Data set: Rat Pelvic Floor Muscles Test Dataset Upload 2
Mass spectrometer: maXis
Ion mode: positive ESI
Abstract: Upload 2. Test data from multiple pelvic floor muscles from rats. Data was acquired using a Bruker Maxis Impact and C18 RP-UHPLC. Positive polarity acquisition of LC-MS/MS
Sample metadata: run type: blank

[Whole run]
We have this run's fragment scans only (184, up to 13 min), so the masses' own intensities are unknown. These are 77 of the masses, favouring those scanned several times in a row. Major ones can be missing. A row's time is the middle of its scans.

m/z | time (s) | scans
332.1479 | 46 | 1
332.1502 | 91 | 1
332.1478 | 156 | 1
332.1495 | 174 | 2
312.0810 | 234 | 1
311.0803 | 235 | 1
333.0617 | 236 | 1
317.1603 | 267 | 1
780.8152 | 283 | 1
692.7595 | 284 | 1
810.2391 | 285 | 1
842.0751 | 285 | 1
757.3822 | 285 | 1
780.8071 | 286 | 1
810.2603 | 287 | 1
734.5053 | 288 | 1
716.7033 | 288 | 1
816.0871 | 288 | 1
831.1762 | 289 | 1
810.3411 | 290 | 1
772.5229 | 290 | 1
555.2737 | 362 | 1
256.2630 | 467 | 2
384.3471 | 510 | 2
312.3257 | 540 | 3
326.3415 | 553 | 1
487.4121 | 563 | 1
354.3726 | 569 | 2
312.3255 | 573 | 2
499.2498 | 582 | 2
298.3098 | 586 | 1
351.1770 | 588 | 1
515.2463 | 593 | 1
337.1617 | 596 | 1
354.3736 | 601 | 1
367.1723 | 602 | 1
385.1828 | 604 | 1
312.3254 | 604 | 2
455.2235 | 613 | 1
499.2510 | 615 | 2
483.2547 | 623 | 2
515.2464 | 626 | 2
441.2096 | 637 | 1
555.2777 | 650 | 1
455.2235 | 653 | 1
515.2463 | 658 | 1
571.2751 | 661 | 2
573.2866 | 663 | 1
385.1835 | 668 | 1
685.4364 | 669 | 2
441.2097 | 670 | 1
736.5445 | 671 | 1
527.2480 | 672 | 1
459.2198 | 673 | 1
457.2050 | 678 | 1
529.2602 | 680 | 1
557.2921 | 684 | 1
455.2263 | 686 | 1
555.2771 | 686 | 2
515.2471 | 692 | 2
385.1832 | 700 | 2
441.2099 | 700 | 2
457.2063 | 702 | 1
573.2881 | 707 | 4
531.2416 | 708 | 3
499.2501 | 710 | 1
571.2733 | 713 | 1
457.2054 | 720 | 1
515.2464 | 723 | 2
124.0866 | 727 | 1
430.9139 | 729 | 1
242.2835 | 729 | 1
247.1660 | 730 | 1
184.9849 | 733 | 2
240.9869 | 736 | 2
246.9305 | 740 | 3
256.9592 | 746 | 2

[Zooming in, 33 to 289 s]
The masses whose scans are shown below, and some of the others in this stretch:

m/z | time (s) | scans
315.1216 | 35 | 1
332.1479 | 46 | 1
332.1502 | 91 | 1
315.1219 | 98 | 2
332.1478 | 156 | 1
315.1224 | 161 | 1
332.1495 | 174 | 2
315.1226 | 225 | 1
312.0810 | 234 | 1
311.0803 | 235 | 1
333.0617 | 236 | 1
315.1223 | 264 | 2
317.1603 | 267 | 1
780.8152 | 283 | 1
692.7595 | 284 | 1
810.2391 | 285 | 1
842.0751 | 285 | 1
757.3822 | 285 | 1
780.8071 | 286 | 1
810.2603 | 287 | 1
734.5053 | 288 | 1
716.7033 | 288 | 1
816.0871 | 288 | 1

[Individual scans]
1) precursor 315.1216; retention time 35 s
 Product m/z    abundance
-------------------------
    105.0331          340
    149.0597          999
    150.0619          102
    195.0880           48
[M+H]+ of C18H18O5, probably Diethylene glycol dibenzoate, O=C(OCCOCCOC(=O)c1ccccc1)c1ccccc1.
Possible structures for C18H18O5 [M+H]+ (probability):
Diethylene glycol dibenzoate, O=C(OCCOCCOC(=O)c1ccccc1)c1ccccc1, p=0.72
something else, p=0.28

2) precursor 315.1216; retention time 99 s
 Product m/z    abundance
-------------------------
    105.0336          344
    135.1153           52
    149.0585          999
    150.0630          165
Best ion formula, uncertain: C18H19O5+. Another ion of the same compound would help confirm this.

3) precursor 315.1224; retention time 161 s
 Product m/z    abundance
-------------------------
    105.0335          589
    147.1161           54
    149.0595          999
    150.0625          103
[M+H]+ of C18H18O5, probably Diethylene glycol dibenzoate, O=C(OCCOCCOC(=O)c1ccccc1)c1ccccc1.
Possible structures for C18H18O5 [M+H]+ (probability):
Diethylene glycol dibenzoate, O=C(OCCOCCOC(=O)c1ccccc1)c1ccccc1, p=0.72
something else, p=0.28

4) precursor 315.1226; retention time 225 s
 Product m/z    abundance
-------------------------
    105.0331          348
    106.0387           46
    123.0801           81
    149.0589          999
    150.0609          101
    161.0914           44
[M+H]+ of C18H18O5, probably Diethylene glycol dibenzoate, O=C(OCCOCCOC(=O)c1ccccc1)c1ccccc1.
Possible structures for C18H18O5 [M+H]+ (probability):
Diethylene glycol dibenzoate, O=C(OCCOCCOC(=O)c1ccccc1)c1ccccc1, p=0.71
something else, p=0.29

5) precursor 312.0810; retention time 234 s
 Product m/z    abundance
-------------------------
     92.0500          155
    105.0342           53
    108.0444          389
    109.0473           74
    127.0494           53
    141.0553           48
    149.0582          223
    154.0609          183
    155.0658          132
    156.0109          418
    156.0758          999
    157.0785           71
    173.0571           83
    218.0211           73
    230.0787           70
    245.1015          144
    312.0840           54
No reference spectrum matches. Formula: undetermined. By mass alone: 154.0609 C6H8N3O2+, 127.0494 C5H7N2O2+, 108.0444 C6H6NO+.

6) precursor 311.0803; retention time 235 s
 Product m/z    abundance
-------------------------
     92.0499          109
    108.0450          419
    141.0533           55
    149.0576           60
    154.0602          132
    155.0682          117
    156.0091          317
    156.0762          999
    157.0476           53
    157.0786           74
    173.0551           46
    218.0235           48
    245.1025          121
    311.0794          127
[M+H]+ of C12H14N4O4S, probably Sulfadimethoxine, COc1cc(NS(=O)(=O)c2ccc(N)cc2)nc(OC)n1. Class: Benzene and substituted derivatives.
Possible structures for C12H14N4O4S [M+H]+ (probability):
Sulfadimethoxine, COc1cc(NS(=O)(=O)c2ccc(N)cc2)nc(OC)n1, p=0.78
sulphamoprine, COc1cc(OC)nc(NS(=O)(=O)c2ccc(N)cc2)n1, p=0.09
Sulfadoxine, COc1ncnc(NS(=O)(=O)c2ccc(N)cc2)c1OC, p=0.05
something else, p=0.08

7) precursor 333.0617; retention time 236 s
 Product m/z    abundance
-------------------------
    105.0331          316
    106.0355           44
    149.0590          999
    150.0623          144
Elutes with scan 6, and the two masses fit one molecule, C12H14N4O4S, as [M+H]+ there and [M+Na]+ here. [M+Na]+ of C12H14N4O4S, probably Sulfadimethoxine, COc1cc(NS(=O)(=O)c2ccc(N)cc2)nc(OC)n1. Class: Benzene and substituted derivatives. Another ion of the same compound would help confirm this.

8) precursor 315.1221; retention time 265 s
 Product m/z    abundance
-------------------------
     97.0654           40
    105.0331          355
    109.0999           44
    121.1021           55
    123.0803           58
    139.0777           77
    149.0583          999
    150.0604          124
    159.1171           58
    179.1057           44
[M+H]+ of C18H18O5, probably Diethylene glycol dibenzoate, O=C(OCCOCCOC(=O)c1ccccc1)c1ccccc1. A better scan would help confirm this.
Possible structures for C18H18O5 [M+H]+ (probability):
Diethylene glycol dibenzoate, O=C(OCCOCCOC(=O)c1ccccc1)c1ccccc1, p=0.80
something else, p=0.20

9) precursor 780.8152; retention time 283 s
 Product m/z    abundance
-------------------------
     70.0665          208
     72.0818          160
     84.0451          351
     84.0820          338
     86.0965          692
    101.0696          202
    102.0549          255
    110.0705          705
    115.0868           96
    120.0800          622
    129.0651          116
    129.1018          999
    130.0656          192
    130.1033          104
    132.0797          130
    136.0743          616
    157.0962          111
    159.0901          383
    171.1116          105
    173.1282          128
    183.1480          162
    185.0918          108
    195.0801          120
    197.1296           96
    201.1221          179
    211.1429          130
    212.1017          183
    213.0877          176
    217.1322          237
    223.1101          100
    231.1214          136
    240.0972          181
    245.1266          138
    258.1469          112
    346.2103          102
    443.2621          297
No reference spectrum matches. Formula: undetermined. By mass alone: 173.1282 C8H17N2O2+, 129.1018 C6H13N2O+, 120.0800 C8H10N+, 102.0549 C4H8NO2+, 86.0965 C5H12N+.

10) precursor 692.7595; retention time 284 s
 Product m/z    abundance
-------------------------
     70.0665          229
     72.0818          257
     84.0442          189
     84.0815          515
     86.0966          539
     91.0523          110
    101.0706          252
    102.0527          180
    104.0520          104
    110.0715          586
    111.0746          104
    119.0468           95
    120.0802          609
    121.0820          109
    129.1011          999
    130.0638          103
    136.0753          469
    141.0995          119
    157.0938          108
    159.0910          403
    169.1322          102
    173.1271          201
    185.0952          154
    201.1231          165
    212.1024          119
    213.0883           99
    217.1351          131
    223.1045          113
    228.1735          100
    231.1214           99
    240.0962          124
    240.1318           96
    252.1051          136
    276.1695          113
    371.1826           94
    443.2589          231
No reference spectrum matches. Formula: undetermined. By mass alone: 159.0910 C10H11N2+, 136.0753 C8H10NO+, 120.0802 C8H10N+, 101.0706 C4H9N2O+, 86.0966 C5H12N+.

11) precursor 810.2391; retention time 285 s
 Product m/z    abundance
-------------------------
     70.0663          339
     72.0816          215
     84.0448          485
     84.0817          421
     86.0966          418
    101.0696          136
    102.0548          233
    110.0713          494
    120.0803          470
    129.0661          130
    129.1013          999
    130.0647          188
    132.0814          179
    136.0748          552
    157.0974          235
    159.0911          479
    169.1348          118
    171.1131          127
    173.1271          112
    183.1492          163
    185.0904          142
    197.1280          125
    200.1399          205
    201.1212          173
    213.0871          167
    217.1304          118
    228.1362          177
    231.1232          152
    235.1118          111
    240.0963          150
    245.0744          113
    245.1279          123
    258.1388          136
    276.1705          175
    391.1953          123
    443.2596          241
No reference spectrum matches. Formula: undetermined. By mass alone: 159.0911 C10H11N2+, 120.0803 C8H10N+, 110.0713 C5H8N3+, 102.0548 C4H8NO2+, 86.0966 C5H12N+.

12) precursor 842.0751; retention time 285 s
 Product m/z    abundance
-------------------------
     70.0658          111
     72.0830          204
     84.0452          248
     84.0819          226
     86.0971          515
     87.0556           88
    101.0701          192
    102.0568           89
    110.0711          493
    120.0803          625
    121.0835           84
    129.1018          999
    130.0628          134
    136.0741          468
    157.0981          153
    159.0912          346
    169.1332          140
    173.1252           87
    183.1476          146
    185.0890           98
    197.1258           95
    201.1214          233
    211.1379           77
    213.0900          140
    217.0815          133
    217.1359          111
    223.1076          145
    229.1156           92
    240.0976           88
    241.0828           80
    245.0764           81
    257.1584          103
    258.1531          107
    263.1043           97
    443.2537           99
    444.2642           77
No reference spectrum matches. Formula: undetermined. By mass alone: 169.1332 C9H17N2O+, 159.0912 C10H11N2+, 129.1018 C6H13N2O+, 120.0803 C8H10N+, 110.0711 C5H8N3+.

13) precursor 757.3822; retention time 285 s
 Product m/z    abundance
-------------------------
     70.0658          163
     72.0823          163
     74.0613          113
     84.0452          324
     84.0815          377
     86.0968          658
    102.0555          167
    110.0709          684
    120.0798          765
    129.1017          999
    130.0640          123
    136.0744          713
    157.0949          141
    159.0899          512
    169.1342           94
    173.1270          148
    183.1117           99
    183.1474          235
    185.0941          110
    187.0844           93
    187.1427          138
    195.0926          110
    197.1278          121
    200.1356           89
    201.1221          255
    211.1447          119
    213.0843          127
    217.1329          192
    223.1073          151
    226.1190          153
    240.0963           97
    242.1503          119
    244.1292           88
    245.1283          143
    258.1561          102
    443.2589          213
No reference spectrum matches. Formula: undetermined. By mass alone: 129.1017 C6H13N2O+, 110.0709 C5H8N3+.

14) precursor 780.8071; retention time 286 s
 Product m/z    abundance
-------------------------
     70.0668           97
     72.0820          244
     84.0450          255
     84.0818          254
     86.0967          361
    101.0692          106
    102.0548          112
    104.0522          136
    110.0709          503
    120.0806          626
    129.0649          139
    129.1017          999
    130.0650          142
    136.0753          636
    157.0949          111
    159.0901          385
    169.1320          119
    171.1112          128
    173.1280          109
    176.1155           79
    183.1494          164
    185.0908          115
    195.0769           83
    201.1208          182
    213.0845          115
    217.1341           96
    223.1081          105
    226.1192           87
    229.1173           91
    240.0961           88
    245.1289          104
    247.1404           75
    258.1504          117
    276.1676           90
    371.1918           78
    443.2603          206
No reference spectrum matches. Formula: undetermined. By mass alone: 136.0753 C8H10NO+, 130.0650 C9H8N+, 129.1017 C6H13N2O+, 120.0806 C8H10N+, 110.0709 C5H8N3+.

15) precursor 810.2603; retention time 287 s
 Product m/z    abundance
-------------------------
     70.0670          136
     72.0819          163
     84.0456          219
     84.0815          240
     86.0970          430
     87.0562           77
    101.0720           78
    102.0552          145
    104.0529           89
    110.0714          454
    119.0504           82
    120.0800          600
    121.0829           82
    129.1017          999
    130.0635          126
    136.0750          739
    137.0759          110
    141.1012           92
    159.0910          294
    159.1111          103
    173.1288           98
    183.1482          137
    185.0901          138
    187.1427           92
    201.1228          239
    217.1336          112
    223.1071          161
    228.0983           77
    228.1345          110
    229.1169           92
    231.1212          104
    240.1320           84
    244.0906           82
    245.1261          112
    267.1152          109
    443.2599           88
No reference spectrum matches. Formula: undetermined. By mass alone: 159.0910 C10H11N2+, 136.0750 C8H10NO+, 129.1017 C6H13N2O+, 120.0800 C8H10N+, 110.0714 C5H8N3+.

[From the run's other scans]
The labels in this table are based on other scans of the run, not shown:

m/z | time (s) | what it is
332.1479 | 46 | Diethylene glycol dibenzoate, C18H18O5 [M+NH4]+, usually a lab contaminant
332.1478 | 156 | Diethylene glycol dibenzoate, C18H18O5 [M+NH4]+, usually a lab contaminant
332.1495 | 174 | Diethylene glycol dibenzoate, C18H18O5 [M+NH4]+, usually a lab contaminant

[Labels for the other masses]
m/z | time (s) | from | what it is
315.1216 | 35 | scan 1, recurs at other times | likely Diethylene glycol dibenzoate, C18H18O5 [M+H]+, usually a lab contaminant (perhaps background, or a peak's tail)
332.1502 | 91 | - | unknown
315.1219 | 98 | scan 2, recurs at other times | tentatively C18H19O5+ (perhaps background, or a peak's tail)
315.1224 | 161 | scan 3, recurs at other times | likely Diethylene glycol dibenzoate, C18H18O5 [M+H]+, usually a lab contaminant (perhaps background, or a peak's tail)
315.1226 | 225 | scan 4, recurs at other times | likely Diethylene glycol dibenzoate, C18H18O5 [M+H]+, usually a lab contaminant (perhaps background, or a peak's tail)
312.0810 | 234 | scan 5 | unknown
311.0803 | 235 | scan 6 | likely Sulfadimethoxine, C12H14N4O4S [M+H]+, often an added standard
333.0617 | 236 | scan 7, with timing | probably [M+Na]+ of the molecule that gives 311.0803 (likely Sulfadimethoxine), often an added standard
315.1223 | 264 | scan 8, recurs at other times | likely Diethylene glycol dibenzoate, C18H18O5 [M+H]+, usually a lab contaminant (perhaps background, or a peak's tail)
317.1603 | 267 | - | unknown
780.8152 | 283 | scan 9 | unknown
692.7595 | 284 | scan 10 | unknown
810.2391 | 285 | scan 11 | unknown
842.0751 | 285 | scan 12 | unknown
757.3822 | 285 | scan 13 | unknown
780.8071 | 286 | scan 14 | unknown
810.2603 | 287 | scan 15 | unknown
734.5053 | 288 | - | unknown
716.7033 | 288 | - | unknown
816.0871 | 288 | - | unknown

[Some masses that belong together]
- At 235 s, 2 masses probably come from one molecule, likely Sulfadimethoxine (C12H14N4O4S), often an added standard: 311.0803 [M+H]+ and 333.0617 [M+Na]+.